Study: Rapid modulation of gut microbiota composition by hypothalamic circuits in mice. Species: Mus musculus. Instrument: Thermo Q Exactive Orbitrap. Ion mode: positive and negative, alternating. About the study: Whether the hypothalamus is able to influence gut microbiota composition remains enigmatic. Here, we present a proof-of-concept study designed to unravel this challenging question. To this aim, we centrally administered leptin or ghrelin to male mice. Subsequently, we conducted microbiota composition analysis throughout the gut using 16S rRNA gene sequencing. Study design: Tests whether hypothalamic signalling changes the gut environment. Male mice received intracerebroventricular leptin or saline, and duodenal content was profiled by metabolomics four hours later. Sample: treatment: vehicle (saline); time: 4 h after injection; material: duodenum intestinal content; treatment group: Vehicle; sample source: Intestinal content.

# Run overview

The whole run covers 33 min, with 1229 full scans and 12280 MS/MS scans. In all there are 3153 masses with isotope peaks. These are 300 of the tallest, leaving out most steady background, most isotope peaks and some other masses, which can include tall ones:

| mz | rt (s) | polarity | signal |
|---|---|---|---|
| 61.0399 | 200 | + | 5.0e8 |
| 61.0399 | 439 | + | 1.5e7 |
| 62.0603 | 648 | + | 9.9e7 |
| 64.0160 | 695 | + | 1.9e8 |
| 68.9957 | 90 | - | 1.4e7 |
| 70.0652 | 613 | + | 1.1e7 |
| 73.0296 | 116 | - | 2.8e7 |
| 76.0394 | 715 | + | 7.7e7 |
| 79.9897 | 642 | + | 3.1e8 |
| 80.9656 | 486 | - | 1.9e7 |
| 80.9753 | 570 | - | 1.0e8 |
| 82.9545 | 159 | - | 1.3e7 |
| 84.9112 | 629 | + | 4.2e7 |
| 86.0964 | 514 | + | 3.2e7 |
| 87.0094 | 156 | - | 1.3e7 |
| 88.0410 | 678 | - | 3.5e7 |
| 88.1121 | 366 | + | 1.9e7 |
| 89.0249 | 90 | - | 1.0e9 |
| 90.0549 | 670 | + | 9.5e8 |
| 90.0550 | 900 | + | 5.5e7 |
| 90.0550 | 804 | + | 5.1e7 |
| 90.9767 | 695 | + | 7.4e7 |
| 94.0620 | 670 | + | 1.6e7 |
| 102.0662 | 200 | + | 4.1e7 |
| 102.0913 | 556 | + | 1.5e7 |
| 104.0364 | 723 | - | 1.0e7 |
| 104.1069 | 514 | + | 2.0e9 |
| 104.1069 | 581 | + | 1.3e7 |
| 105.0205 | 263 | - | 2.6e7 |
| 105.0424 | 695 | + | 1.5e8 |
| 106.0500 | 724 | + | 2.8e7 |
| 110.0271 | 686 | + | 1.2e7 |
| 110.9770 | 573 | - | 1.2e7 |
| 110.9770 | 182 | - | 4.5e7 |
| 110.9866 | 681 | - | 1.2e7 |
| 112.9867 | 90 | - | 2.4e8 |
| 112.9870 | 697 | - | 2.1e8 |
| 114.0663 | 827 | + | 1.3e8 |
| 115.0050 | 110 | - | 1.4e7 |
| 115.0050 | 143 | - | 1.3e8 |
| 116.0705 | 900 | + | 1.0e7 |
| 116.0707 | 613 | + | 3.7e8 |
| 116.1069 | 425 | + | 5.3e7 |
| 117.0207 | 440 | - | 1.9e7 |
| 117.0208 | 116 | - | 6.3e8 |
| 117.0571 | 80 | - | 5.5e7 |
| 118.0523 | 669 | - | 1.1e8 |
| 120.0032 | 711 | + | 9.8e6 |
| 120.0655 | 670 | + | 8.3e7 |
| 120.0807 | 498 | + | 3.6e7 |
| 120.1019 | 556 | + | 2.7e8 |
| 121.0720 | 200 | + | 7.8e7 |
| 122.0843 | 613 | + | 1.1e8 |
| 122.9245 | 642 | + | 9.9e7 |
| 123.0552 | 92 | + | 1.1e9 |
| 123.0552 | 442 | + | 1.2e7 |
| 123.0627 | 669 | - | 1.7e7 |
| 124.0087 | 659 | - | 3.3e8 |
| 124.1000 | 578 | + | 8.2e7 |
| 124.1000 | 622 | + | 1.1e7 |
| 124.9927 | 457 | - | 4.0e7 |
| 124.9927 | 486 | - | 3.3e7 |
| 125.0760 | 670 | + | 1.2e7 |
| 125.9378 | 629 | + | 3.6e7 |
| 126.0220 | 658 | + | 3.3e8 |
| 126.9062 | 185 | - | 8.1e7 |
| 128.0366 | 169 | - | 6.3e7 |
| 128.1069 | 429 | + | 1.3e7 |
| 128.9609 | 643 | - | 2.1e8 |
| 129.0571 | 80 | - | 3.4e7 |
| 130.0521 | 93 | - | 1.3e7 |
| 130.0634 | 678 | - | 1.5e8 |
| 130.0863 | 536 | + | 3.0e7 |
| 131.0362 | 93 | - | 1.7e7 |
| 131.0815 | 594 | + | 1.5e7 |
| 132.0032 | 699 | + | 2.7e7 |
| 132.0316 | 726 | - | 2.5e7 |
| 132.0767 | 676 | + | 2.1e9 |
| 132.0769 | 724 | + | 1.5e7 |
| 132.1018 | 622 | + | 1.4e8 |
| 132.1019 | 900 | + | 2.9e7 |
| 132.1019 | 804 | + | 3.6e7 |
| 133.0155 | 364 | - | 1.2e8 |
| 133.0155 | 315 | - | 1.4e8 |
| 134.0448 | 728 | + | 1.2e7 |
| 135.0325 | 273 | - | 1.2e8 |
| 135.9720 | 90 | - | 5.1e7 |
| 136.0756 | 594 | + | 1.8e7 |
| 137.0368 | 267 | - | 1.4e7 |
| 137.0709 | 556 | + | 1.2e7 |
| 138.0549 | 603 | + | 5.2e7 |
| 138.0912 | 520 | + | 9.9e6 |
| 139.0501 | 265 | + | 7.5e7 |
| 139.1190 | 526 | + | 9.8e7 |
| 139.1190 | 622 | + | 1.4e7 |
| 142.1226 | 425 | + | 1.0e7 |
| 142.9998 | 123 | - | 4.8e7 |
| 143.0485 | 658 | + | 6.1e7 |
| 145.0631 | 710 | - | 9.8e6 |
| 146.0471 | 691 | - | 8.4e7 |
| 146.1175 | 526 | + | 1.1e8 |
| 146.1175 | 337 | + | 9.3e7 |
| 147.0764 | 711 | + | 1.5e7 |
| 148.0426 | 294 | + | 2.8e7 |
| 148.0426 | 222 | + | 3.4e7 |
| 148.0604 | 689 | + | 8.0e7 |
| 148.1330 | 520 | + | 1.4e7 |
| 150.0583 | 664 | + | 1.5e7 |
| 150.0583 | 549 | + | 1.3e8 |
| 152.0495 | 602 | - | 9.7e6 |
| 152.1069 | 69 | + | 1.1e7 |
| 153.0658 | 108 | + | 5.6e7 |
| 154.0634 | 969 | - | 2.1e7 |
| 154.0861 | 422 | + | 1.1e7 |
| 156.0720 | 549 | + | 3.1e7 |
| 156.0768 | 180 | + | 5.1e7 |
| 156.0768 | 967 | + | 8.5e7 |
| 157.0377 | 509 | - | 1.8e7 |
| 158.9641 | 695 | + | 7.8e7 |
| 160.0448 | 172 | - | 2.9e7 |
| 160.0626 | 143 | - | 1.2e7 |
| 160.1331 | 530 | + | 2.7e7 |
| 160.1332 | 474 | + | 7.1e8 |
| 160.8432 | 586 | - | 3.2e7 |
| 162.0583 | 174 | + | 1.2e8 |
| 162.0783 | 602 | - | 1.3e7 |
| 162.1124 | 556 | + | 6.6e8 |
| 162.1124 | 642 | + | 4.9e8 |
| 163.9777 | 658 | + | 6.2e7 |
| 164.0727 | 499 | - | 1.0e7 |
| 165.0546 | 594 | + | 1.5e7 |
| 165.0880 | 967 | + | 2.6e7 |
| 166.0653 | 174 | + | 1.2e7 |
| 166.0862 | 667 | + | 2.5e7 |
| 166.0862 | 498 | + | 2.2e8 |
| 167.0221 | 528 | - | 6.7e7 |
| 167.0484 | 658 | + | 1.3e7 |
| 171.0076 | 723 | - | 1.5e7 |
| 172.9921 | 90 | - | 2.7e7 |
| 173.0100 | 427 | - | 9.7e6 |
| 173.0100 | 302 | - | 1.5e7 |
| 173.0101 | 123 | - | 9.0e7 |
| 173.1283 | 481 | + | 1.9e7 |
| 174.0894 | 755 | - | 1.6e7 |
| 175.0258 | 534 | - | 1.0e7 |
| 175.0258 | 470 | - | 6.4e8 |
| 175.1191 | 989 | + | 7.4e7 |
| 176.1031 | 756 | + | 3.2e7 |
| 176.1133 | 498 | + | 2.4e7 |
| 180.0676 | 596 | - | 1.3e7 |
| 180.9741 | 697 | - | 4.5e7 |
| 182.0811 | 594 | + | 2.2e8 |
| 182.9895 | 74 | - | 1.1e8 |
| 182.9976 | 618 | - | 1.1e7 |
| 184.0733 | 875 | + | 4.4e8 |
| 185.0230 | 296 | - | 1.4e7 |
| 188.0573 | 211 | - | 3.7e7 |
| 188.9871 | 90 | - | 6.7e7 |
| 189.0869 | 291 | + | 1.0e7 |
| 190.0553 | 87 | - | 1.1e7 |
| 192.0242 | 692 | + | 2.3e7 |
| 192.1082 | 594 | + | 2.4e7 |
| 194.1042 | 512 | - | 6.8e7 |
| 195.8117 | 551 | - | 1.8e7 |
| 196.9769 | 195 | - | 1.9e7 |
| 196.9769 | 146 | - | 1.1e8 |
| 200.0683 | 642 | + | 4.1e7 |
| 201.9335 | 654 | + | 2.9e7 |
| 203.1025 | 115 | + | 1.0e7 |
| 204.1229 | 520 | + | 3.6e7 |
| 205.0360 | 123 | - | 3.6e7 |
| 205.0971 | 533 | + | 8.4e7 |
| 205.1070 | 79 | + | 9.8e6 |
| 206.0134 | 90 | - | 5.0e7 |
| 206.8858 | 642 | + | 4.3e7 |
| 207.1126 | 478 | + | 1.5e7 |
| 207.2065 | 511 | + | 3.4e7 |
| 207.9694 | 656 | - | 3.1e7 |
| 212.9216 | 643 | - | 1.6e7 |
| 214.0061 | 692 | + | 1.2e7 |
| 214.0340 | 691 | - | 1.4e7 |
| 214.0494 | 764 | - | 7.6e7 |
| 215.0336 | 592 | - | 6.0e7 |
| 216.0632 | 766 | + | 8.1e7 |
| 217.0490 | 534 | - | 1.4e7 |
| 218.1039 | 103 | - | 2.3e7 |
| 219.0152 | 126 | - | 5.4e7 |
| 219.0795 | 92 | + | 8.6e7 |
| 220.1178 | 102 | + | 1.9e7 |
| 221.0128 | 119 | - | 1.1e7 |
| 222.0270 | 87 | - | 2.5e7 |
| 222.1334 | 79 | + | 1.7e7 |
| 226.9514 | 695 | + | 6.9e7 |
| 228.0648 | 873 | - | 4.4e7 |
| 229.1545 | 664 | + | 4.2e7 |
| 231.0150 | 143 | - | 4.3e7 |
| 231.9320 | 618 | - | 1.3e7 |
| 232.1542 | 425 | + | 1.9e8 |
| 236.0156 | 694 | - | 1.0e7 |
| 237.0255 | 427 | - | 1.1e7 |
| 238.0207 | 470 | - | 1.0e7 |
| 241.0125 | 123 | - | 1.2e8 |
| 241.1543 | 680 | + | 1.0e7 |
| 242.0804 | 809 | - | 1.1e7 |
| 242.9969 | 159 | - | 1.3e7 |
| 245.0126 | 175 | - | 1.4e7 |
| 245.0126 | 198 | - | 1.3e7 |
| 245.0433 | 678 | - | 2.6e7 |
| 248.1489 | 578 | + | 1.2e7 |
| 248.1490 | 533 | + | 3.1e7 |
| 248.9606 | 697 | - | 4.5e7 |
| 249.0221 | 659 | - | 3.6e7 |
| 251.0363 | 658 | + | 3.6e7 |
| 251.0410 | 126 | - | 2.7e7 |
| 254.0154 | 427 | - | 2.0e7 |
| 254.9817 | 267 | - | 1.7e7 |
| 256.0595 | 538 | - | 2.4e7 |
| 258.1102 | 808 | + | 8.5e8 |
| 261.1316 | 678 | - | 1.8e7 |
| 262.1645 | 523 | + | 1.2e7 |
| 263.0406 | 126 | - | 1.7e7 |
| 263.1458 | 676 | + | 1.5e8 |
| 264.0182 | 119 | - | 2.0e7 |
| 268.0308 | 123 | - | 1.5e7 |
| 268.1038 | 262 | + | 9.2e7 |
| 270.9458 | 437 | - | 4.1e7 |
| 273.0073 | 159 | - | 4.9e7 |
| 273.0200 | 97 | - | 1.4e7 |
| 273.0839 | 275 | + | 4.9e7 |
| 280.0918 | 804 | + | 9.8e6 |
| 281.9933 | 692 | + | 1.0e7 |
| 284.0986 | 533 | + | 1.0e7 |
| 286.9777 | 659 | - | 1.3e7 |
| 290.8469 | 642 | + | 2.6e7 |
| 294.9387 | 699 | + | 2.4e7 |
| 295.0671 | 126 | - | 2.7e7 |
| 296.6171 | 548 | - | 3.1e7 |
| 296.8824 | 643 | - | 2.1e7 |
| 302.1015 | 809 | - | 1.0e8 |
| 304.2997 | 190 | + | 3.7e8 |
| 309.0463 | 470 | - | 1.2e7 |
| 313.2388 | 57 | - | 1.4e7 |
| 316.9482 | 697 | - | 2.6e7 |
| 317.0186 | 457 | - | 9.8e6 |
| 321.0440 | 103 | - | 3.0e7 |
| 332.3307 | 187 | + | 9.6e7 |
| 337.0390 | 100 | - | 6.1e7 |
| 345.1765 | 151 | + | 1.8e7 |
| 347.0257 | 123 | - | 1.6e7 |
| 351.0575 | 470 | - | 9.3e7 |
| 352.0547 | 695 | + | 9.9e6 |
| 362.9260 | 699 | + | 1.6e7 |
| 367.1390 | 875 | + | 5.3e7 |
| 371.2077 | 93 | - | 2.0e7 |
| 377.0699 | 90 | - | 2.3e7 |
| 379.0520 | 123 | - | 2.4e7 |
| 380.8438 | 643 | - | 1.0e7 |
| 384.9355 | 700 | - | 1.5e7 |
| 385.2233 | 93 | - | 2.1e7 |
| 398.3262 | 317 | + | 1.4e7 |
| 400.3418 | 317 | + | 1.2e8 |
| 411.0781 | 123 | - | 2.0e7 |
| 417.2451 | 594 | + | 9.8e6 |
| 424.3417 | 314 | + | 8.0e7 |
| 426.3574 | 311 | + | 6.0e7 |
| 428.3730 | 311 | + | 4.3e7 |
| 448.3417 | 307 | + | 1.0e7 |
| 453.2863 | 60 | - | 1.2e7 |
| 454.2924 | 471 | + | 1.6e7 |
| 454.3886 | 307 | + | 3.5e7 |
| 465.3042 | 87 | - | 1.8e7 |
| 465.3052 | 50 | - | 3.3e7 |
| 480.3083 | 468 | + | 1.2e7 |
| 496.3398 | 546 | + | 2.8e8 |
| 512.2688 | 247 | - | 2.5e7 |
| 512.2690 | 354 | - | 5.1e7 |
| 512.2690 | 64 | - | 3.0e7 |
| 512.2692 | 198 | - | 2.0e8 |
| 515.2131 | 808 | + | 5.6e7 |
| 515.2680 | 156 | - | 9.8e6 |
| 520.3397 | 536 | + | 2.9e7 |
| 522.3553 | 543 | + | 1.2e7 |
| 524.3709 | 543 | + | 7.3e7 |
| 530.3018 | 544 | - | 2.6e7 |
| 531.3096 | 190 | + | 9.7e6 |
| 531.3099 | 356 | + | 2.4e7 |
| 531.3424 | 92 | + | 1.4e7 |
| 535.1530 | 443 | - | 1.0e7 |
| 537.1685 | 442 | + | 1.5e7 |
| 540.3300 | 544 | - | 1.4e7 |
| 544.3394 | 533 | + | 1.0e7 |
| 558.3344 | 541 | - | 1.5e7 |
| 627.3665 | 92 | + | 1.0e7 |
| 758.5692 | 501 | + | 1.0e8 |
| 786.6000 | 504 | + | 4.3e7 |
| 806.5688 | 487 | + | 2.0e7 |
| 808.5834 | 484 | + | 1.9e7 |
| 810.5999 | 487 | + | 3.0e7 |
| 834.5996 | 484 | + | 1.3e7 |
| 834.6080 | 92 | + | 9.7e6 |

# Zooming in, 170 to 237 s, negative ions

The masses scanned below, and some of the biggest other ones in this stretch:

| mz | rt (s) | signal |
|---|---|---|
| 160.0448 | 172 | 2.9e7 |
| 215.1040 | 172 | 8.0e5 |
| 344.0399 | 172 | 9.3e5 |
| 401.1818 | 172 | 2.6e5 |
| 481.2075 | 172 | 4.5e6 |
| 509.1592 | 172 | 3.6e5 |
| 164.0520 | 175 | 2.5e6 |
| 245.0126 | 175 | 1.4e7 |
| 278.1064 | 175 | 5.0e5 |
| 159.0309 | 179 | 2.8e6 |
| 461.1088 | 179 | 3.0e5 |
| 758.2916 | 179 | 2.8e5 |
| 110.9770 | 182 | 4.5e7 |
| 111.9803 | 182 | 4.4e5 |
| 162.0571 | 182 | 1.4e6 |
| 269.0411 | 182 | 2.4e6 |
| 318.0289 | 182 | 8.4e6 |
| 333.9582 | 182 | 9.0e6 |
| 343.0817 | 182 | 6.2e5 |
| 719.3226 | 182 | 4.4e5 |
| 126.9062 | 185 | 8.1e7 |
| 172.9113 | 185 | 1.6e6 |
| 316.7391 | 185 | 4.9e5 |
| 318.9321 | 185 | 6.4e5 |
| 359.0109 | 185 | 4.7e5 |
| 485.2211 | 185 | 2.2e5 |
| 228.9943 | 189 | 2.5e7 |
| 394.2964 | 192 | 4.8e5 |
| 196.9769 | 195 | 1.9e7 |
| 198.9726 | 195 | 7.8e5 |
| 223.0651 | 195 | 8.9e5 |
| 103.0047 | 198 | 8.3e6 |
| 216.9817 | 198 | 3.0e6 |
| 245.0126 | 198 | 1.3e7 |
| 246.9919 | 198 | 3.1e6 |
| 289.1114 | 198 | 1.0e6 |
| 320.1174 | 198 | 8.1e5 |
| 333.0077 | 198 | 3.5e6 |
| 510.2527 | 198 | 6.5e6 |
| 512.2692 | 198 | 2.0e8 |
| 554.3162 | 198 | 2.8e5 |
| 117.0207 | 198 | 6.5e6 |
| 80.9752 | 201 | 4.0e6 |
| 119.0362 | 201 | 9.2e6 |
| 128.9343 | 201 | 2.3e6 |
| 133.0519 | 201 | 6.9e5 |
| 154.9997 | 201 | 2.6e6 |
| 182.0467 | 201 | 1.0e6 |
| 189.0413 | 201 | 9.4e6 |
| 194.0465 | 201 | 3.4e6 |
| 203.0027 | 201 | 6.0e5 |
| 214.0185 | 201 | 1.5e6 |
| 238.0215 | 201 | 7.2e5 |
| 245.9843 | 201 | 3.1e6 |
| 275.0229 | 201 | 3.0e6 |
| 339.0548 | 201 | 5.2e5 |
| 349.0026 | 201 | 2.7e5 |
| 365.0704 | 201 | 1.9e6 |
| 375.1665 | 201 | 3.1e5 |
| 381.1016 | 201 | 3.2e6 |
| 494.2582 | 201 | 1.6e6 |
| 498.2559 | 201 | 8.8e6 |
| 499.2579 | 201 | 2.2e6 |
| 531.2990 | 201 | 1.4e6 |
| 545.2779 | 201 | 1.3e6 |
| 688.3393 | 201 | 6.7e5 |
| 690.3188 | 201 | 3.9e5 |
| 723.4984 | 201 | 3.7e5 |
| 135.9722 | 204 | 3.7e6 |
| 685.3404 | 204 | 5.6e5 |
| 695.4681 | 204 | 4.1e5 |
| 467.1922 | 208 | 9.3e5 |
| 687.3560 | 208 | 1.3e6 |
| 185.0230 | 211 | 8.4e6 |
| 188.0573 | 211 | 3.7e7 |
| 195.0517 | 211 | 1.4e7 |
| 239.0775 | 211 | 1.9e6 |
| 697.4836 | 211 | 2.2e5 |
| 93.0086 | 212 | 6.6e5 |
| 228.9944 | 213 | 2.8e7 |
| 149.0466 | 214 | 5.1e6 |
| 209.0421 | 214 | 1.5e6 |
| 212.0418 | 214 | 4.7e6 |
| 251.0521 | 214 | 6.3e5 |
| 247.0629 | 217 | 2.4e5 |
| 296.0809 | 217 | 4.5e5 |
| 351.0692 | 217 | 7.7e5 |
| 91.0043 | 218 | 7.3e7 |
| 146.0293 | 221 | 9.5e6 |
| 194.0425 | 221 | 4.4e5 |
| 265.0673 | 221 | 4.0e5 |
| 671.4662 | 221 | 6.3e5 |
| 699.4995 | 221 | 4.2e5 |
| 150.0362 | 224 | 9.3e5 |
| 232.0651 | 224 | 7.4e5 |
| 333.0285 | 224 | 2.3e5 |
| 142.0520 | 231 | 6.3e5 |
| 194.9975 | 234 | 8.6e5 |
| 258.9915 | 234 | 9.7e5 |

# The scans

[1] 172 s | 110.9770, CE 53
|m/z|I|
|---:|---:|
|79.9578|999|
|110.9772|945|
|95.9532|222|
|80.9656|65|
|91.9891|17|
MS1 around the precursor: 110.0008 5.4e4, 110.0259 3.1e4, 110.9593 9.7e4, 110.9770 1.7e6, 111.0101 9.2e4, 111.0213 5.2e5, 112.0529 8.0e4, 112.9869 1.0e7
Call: Likely inorganic or metal-containing ion.

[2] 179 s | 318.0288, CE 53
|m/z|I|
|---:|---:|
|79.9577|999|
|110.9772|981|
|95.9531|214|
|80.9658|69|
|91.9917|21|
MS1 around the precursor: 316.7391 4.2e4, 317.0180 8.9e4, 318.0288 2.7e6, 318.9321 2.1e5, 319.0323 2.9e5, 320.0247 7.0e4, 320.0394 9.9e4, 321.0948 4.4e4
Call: Likely inorganic or metal-containing ion.

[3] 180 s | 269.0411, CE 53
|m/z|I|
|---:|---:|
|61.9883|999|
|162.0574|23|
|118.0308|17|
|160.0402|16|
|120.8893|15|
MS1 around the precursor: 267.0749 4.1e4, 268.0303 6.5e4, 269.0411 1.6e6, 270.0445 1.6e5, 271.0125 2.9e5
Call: Composition C10H9N2O7-; not identified further.

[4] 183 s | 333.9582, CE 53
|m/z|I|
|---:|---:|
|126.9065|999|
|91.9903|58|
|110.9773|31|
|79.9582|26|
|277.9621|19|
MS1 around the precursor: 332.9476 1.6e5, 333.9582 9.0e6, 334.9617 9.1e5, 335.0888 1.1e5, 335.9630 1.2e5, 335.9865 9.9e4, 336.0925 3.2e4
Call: Likely inorganic or metal-containing ion.

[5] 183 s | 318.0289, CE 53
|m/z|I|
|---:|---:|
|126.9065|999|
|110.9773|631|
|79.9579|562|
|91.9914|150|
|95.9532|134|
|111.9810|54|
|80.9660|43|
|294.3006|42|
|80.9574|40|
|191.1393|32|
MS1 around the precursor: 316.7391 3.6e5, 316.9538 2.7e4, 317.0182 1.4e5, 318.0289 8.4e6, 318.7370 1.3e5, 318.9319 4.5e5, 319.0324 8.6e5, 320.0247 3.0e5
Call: Likely inorganic or metal-containing ion.

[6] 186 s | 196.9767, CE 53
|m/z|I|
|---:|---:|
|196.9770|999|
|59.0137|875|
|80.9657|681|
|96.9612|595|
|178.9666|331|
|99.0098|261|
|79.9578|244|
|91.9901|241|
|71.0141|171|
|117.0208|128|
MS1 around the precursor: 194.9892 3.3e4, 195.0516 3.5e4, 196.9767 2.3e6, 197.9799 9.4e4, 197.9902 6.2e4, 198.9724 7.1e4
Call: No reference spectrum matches. No formula scored well. Neutral losses: H2O to 178.9666, SO3 to 117.0208. By mass alone: 71.0141 C3H3O2-, 59.0137 C2H3O2-.

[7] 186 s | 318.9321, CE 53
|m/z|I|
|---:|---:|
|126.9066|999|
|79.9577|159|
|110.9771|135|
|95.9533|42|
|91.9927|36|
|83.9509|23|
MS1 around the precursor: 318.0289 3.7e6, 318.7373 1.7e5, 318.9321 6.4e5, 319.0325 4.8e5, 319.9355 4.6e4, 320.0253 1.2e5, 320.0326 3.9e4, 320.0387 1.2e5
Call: Likely inorganic or metal-containing ion. The spectrum may be mixed.

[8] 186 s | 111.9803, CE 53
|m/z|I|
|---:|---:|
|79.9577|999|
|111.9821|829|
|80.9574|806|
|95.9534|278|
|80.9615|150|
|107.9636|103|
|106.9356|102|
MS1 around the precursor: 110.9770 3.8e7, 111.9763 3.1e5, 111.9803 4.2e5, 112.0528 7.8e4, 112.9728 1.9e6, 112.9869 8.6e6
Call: Likely inorganic or metal-containing ion. The spectrum may be mixed.

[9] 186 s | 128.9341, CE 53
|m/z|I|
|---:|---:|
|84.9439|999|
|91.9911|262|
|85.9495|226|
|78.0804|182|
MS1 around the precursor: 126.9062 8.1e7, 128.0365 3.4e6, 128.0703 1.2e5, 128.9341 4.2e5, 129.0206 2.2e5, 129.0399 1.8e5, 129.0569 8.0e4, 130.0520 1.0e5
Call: Likely inorganic or metal-containing ion. The spectrum may be mixed.

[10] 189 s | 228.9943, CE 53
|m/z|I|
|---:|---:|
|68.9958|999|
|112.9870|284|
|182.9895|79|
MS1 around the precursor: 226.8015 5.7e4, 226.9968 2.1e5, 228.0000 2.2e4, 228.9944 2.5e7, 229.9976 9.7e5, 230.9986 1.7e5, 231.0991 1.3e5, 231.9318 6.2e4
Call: Ion formula probably C4H3F6O4-.
Peak assignments:
- 68.9958 CF3- (loss of C3H3F3O4)
- 182.9895 C3HF6O2- (loss of CH2O2)

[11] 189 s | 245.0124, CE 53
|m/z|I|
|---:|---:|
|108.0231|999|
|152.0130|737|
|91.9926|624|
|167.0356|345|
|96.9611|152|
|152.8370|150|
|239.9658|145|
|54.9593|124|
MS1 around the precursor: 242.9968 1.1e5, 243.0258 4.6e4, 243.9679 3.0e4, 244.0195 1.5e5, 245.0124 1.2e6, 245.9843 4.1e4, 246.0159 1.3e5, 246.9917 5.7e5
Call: Composition C9H9O6S-; not identified further. A better scan would help confirm this.

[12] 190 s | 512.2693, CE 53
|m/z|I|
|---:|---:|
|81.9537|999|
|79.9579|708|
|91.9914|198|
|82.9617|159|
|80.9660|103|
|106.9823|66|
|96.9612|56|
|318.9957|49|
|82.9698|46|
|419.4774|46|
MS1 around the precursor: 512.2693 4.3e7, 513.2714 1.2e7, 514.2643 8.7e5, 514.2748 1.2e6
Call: Composition C26H42NO7S-; not identified further. A better scan would help confirm this. Much of the strong signal is not assigned to this ion.

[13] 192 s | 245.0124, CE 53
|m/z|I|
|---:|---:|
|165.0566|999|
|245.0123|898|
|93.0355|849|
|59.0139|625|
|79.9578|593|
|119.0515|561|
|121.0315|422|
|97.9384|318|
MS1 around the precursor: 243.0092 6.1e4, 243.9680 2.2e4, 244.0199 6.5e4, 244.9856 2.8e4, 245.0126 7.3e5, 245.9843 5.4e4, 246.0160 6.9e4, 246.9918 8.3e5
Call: Tentatively 3-[4-(sulfooxy)phenyl]propanoic acid, O=C(O)CCc1ccc(OS(=O)(=O)O)cc1 (C9H10O6S, [M-H]-). Class: Phenylpropanoic acids.
Structure candidates for C9H10O6S [M-H]-, most likely first:
- 60% 3-[4-(sulfooxy)phenyl]propanoic acid, O=C(O)CCc1ccc(OS(=O)(=O)O)cc1
- 40% not listed
Peak assignments:
- 59.0139 C2H3O2- (loss of C7H6O4S)
- 93.0355 C6H5O- (loss of C3H4O5S)
- 165.0566 C9H9O3- (loss of SO3)
- 245.0123 C9H9O6S- precursor

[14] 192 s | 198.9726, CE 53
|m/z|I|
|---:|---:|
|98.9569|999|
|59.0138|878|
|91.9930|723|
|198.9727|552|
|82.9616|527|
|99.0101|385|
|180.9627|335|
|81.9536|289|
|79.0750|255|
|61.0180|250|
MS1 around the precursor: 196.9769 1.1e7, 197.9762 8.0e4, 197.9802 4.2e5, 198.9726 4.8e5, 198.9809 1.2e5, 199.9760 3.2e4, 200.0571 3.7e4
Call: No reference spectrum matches. No formula scored well. Neutral losses: H2O to 180.9627.

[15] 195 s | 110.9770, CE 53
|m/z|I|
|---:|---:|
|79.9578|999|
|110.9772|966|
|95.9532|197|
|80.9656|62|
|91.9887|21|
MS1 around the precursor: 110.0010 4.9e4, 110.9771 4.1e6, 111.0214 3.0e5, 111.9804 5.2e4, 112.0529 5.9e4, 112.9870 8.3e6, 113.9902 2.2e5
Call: Likely inorganic or metal-containing ion.

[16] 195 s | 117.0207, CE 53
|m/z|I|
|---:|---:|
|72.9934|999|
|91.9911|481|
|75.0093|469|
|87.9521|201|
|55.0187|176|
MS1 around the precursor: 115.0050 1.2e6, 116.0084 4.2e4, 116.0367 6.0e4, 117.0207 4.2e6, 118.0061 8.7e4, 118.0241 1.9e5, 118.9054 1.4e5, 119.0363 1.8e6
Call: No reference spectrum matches. No formula scored well. Neutral losses: C2H2O to 75.0093. By mass alone: 75.0093 C2H3O3-, 72.9934 C2HO3-, 55.0187 C3H3O-.

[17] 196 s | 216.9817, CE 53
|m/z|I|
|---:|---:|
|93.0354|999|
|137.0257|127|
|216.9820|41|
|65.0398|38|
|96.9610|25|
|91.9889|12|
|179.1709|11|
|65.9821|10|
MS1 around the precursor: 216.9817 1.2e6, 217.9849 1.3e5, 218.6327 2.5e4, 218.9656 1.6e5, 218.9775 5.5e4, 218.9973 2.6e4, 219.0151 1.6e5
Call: Ion formula probably C7H5O6S-. Class: Organic sulfuric acids and derivatives.
Structure candidates for C7H6O6S [M-H]-, most likely first:
- 11% 4-Hydroxybenzoic acid sulfate, O=C(O)c1ccc(OS(=O)(=O)O)cc1
- 10% 3-Hydroxybenzoic acid sulfate, O=C(O)c1cccc(OS(=O)(=O)O)c1
- 79% not listed
Peak assignments:
- 93.0354 C6H5O- (loss of CO5S)
- 216.9820 C7H5O6S- precursor

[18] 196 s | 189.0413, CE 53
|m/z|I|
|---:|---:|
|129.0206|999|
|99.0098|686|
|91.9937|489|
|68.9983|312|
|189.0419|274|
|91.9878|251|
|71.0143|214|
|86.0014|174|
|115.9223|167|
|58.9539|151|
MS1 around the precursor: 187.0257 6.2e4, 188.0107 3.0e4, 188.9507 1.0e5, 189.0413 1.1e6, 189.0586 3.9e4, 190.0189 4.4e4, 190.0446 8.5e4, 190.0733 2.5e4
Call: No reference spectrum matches. No formula scored well. Neutral losses: C2H4O2 to 129.0206. By mass alone: 71.0143 C3H3O2-.

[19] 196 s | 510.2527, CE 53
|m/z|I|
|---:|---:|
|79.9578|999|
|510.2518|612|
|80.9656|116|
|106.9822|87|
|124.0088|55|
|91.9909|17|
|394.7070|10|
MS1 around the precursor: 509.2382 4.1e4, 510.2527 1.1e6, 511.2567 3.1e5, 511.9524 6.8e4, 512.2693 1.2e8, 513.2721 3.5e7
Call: Ion formula probably C26H40NO7S-. Class: Steroids and steroid derivatives.
Peak assignments:
- 80.9656 HO3S-
- 510.2518 C26H40NO7S- precursor

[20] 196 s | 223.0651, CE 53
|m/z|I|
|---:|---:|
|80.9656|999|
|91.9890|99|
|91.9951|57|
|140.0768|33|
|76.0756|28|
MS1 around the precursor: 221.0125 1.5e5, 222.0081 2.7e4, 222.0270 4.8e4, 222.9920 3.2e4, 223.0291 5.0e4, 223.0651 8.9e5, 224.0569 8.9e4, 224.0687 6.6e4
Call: C8H15O5S-; most likely C8H16O5S as [M-H]-. No structure assigned.
Peak assignments:
- 80.9656 HO3S- (loss of C8H14O2)

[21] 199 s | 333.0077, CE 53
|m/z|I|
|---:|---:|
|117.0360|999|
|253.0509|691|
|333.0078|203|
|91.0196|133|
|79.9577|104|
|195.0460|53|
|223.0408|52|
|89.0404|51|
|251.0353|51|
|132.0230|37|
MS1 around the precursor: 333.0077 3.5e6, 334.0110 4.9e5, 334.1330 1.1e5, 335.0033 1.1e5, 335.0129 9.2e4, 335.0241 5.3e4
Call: Composition C15H9O7S-; not identified further.

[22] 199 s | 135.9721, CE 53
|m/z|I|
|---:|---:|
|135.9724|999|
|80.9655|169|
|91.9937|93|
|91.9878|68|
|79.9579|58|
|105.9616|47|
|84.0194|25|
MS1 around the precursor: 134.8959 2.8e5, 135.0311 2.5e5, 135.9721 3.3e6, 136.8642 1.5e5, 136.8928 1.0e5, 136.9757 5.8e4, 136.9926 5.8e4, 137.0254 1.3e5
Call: Likely inorganic or metal-containing ion.

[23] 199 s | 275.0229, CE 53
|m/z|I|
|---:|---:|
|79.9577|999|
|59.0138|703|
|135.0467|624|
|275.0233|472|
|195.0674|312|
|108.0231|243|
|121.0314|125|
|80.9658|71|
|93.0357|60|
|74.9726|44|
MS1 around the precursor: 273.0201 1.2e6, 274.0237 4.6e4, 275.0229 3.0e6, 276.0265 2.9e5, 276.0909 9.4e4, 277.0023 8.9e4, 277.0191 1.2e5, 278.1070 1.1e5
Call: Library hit: Dihydro-ferulic acid sulfate; C10H12O7S; [M-H]-; COc1cc(CCC(=O)O)ccc1OS(=O)(=O)O. Compound class: Phenylpropanoids and polyketides > Phenylpropanoic acids.
Peak assignments:
- 59.0138 C2H3O2- acetate or sugar cross-ring ion
- 80.9658 HO3S- (loss of C10H10O4)
- 93.0357 C6H5O- (loss of C4H6O6S)
- 275.0233 C10H11O7S- precursor

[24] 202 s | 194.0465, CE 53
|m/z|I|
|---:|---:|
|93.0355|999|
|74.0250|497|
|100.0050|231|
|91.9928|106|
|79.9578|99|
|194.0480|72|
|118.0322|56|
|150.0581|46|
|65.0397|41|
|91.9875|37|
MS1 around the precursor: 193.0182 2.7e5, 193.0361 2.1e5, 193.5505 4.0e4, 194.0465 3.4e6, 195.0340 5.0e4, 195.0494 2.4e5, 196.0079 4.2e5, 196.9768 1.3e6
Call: Level 2: 4-Hydroxyhippuric acid | C9H9NO4 | [M-H]- | C(=O)(NCC(=O)O)c1ccc(O)cc1. Class: Benzenoids > Benzene and substituted derivatives.
Peak assignments:
- 65.0397 C5H5- (loss of C4H3NO4)
- 74.0250 C2H4NO2- glycinate
- 93.0355 C6H5O- from *c1ccc(O)cc1
- 100.0050 C3H2NO3- (loss of C6H6O)
- 194.0480 C9H8NO4- precursor

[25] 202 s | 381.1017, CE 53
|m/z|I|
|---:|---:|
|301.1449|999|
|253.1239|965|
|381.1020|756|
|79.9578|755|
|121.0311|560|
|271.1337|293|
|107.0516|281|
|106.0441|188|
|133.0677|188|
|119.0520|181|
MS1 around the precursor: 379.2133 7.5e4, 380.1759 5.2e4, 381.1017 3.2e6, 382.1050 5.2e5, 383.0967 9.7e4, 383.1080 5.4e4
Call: Tentatively Enterodiol sulfate, O=S(=O)(O)Oc1cccc(CC(CO)C(CO)Cc2cccc(O)c2)c1 (C18H22O7S, [M-H]-). Class: Dibenzylbutane lignans.
Structure candidates for C18H22O7S [M-H]-, most likely first:
- 54% Enterodiol sulfate, O=S(=O)(O)Oc1cccc(CC(CO)C(CO)Cc2cccc(O)c2)c1
- 46% not listed
Peak assignments:
- 253.1239 C17H17O2- (loss of CH4O5S)
- 271.1337 C17H19O3- (loss of CH2O4S)
- 301.1449 C18H21O4- (loss of SO3)
- 381.1020 C18H21O7S- precursor

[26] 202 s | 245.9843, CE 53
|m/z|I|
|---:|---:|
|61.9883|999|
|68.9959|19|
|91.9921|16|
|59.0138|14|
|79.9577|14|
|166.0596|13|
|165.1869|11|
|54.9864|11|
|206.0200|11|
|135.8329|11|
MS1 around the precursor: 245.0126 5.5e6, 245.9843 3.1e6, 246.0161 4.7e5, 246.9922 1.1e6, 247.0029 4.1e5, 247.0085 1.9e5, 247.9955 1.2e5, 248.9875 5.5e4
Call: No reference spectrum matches. Ranked ion formulas (unconfirmed): C4H9NO7PS- 0.21.

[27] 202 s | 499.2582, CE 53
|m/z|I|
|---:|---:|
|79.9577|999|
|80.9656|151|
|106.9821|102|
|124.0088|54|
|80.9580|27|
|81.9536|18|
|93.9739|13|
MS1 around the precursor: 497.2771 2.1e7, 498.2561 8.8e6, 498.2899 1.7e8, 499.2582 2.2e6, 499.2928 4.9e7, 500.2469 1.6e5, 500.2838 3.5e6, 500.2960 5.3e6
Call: Ion formula probably C25H40NO7S-. What was isolated is the M+1 isotope of that ion. The spectrum may be mixed.

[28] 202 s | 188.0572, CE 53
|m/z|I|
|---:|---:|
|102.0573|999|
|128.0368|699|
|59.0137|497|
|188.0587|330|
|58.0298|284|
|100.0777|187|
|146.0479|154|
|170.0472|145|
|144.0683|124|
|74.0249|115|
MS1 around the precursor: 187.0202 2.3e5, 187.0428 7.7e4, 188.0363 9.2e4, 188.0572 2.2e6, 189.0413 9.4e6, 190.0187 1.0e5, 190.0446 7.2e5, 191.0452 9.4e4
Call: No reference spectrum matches. No formula scored well. Neutral losses: C2H2O to 146.0479, C2H4O2 to 128.0368, C3H2O3 to 102.0573, C5H7NO3 to 59.0137. By mass alone: 146.0479 C6H4N5-, 74.0249 C2H4NO2-, 59.0137 C2H3O2-, 58.0298 C2H4NO-.

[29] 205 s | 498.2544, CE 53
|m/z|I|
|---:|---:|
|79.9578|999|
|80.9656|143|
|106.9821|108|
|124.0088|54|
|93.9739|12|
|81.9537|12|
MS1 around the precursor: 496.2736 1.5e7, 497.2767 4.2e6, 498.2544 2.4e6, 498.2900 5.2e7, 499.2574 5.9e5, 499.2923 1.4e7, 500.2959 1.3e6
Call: C25H40NO7S-; most likely C25H41NO7S as [M-H]-. No structure assigned. The spectrum may be mixed.
Structure candidates for C25H41NO7S [M-H]-, most likely first:
- 12% CC(CC(=O)NCCS(=O)(=O)O)C1CCC2C3C(=O)CC4CC(O)CCC4(C)C3CC(O)C12C (in silico)
- 88% not listed
Peak assignments:
- 80.9656 HO3S-

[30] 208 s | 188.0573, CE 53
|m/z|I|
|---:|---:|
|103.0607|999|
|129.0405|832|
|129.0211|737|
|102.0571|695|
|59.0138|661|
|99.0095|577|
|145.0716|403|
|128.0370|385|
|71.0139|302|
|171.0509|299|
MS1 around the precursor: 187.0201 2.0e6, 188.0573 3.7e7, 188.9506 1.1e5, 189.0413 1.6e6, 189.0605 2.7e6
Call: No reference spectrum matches. No formula scored well. Neutral losses: C2H4O2 to 128.0370, C3H2O3 to 102.0571, C5H7NO3 to 59.0138. By mass alone: 71.0139 C3H3O2-, 59.0138 C2H3O2-.

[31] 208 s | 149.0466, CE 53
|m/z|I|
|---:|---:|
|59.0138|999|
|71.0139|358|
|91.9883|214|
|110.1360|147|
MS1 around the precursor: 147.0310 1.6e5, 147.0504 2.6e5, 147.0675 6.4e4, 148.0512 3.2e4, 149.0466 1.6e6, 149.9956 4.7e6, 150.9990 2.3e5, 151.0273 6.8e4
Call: C5H9O5-; most likely C5H10O5 as [M-H]-. No structure assigned.
Peak assignments:
- 59.0138 C2H3O2- (loss of C3H6O3)
- 71.0139 C3H3O2- (loss of C2H6O3)

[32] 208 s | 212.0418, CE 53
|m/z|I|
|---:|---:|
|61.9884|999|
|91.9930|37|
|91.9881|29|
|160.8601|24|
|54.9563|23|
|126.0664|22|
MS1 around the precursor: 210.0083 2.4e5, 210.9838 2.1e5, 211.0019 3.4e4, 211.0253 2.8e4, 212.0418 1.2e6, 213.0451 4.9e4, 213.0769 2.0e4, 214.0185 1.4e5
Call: Appears at about the same time as scan 31, and together they fit one molecule, C5H10O5, as [M-H]- there and [M+NO3]- here. From this scan alone: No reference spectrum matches. Ranked ion formulas (unconfirmed): C6H14NO3S2- 0.29.

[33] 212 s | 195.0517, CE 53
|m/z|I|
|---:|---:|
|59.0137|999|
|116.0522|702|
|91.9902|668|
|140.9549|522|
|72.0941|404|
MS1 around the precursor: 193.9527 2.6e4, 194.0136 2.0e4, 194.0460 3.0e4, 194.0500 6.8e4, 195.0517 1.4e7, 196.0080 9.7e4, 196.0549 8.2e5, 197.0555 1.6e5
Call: Comes out with scan 31, and together they fit one molecule, C5H10O5, as [M-H]- there and [M+HCOO]- here. That would make the ion C6H11O7-.
Peak assignments:
- 59.0137 C2H3O2- (loss of C4H8O5)

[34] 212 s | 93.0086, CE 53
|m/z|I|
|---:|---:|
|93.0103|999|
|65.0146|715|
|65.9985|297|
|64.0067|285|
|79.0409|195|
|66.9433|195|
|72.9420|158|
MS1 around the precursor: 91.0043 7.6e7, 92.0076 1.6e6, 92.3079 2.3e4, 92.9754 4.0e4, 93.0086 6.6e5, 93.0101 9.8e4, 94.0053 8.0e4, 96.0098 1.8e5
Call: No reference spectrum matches. No formula scored well. Neutral losses: HCN to 65.9985, CO to 65.0146.

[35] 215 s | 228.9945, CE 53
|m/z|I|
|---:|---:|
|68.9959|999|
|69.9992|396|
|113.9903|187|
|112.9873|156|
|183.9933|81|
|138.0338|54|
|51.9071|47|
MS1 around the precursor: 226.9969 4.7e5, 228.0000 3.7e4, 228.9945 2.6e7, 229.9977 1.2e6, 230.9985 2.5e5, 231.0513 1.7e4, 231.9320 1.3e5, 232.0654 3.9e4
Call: Composition C4H3F6O4-; not identified further. Class: Organooxygen compounds. A better scan would help confirm this.
Peak assignments:
- 68.9959 CF3- (loss of C3H3F3O4)

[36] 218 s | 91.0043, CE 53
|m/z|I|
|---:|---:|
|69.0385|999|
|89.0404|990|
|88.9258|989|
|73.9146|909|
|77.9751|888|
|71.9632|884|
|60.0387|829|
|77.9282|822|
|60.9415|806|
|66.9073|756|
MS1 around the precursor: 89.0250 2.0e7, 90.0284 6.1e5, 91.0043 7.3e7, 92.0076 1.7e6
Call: Likely inorganic or metal-containing ion.

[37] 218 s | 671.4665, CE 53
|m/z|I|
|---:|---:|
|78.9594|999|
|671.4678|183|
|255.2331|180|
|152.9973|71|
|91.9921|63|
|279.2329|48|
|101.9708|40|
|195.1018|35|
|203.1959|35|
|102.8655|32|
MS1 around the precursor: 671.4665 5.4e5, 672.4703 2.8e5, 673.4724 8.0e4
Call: C37H68O8P-; most likely C37H69O8P as [M-H]-. No structure assigned. Class: Glycerophospholipids.
Peak assignments:
- 78.9594 O3P-
- 255.2331 C16H31O2-
- 279.2329 C18H31O2-
- 671.4678 C37H68O8P- precursor

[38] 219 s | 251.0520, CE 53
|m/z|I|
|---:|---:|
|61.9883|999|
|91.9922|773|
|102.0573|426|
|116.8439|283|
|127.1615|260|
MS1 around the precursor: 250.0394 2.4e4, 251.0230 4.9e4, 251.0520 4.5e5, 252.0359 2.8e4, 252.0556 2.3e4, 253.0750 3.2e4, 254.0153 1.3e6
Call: Ion formula probably C7H11N2O8-.

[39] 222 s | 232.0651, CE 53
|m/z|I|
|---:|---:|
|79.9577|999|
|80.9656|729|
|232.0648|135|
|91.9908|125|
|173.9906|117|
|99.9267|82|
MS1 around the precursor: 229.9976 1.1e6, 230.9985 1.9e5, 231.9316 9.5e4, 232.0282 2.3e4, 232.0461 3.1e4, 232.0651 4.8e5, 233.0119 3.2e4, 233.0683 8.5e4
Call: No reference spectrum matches. Ranked ion formulas (unconfirmed): C9H14NO4S- 0.73. Top candidate: [M-H]- of C9H15NO4S.

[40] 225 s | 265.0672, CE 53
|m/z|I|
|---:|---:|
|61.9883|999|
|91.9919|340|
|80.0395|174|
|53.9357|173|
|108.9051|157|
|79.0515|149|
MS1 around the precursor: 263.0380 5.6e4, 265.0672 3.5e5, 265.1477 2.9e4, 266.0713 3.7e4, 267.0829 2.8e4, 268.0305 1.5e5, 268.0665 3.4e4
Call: Ion formula probably C8H13N2O8-. A better scan would help confirm this.

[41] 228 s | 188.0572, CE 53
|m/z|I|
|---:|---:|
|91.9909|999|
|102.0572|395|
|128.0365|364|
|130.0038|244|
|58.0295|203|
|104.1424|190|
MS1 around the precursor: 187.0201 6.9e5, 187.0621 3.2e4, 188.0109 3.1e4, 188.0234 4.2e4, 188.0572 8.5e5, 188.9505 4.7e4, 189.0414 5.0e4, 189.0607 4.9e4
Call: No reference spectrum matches. No formula scored well. Neutral losses: C2H4O2 to 128.0365, C3H2O3 to 102.0572. By mass alone: 58.0295 C2H4NO-.

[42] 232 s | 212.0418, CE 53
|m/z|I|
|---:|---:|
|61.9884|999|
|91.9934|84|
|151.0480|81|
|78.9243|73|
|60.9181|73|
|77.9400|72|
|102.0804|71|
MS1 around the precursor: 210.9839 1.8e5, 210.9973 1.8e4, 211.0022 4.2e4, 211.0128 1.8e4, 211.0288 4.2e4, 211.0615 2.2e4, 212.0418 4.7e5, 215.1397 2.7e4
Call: This mass peaks at the same time as that of scan 31, and the two masses fit one molecule, C5H10O5, as [M-H]- there and [M+NO3]- here. From this scan alone: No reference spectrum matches. Ranked ion formulas (unconfirmed): C6H14NO3S2- 0.35.

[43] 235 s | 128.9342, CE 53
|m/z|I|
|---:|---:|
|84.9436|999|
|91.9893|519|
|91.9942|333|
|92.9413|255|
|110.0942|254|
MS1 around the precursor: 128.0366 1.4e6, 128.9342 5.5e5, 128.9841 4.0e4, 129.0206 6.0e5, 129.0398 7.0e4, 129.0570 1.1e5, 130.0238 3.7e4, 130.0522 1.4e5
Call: Likely inorganic or metal-containing ion. A better scan would help confirm this. The spectrum may be mixed.

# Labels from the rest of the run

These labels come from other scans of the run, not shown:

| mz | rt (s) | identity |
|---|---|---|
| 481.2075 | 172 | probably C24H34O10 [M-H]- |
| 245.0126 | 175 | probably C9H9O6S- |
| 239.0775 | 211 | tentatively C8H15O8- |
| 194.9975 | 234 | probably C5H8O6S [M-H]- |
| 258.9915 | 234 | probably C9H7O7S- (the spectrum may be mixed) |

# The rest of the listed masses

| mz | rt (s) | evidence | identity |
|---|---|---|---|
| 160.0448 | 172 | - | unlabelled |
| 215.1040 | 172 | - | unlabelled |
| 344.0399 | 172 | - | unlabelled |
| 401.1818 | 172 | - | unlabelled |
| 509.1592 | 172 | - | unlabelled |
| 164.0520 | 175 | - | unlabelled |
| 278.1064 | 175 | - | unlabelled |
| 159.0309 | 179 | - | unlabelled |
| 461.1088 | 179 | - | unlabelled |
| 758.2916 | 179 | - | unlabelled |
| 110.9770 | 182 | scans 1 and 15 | probably an inorganic or metal-containing ion |
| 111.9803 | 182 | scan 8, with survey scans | probably an isotope peak of 110.9770 |
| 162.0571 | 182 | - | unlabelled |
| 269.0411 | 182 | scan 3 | C10H9N2O7- |
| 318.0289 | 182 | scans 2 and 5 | probably an inorganic or metal-containing ion |
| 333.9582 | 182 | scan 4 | probably an inorganic or metal-containing ion |
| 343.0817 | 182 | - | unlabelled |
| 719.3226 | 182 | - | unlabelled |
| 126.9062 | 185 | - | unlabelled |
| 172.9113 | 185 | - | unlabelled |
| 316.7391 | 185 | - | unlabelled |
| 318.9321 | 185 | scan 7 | probably an inorganic or metal-containing ion |
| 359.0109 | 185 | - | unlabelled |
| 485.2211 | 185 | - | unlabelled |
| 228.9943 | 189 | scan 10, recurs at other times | tentatively C4H3F6O4- (perhaps background, or a peak's tail) |
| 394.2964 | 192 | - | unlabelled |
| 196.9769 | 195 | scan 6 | unlabelled |
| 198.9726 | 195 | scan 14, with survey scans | probably an isotope peak of 196.9769 |
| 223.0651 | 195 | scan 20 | probably C8H16O5S [M-H]- |
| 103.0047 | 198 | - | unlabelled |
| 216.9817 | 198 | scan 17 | tentatively C7H5O6S- |
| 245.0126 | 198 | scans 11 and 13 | tentatively 3-[4-(sulfooxy)phenyl]propanoic acid, C9H10O6S [M-H]- |
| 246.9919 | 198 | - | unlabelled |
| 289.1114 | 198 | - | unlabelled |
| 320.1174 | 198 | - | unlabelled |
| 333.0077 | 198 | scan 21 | probably C15H9O7S- |
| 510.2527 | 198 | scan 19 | tentatively C26H40NO7S- |
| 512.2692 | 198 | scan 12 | probably C26H42NO7S- (the spectrum may be mixed) |
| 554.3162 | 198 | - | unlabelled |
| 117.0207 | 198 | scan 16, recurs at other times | unlabelled (perhaps background, or a peak's tail) |
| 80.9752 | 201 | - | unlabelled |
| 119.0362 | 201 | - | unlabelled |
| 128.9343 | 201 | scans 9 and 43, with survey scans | probably an isotope peak of 126.9372 |
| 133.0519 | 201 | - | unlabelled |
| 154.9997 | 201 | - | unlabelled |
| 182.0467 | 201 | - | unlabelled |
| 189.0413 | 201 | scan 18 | unlabelled |
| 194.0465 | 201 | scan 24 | putatively 4-Hydroxyhippuric acid, C9H9NO4 [M-H]- |
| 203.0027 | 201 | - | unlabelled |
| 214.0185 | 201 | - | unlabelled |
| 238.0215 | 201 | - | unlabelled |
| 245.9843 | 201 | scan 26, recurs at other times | unlabelled (perhaps background, or a peak's tail) |
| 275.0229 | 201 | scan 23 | putatively Dihydro-ferulic acid sulfate, C10H12O7S [M-H]- |
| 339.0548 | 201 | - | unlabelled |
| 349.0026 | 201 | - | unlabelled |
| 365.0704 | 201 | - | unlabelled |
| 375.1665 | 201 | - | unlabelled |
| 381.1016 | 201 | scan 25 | tentatively Enterodiol sulfate, C18H22O7S [M-H]- |
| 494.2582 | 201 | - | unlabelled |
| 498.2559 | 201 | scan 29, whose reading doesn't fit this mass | unlabelled |
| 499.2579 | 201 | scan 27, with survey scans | probably an isotope peak of 498.2559 |
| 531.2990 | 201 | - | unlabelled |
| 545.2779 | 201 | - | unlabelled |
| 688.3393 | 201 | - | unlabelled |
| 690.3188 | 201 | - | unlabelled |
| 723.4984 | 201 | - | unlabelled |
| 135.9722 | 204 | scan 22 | probably an inorganic or metal-containing ion |
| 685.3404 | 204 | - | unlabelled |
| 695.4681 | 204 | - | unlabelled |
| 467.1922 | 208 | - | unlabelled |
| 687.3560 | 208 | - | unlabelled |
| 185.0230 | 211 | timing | probably [M+Cl]- of the molecule that gives 195.0517 (tentatively C5H10O5) |
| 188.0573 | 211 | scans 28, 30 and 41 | unlabelled |
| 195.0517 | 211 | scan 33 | tentatively C6H11O7-, which with 149.0466, 185.0230 and 212.0418 fits [M+HCOO]- of C5H10O5 |
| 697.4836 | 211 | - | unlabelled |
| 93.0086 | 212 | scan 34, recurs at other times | unlabelled (perhaps background, or a peak's tail) |
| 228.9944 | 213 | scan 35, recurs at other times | probably C4H3F6O4- (perhaps background, or a peak's tail) |
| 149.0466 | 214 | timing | probably [M-H]- of the molecule that gives 195.0517 (tentatively C5H10O5) |
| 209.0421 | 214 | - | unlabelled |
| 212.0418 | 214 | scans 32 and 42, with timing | probably [M+NO3]- of the molecule that gives 195.0517 (tentatively C5H10O5) |
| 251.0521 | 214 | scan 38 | tentatively C7H11N2O8- |
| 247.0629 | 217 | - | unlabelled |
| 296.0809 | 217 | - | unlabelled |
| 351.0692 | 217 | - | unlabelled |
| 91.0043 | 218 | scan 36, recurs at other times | probably an inorganic or metal-containing ion (perhaps background, or a peak's tail) |
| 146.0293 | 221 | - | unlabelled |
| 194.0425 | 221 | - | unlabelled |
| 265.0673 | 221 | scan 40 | tentatively C8H13N2O8- |
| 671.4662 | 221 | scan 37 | probably C37H69O8P [M-H]- |
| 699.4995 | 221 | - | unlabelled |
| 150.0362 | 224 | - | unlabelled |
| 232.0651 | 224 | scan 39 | unlabelled |
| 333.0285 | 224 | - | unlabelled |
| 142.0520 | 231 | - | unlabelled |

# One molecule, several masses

- At 211 s, 4 masses probably come from one molecule, C5H10O5: 195.0517 [M+HCOO]-, 149.0466 [M-H]-, 185.0230 [M+Cl]- and 212.0418 [M+NO3]-.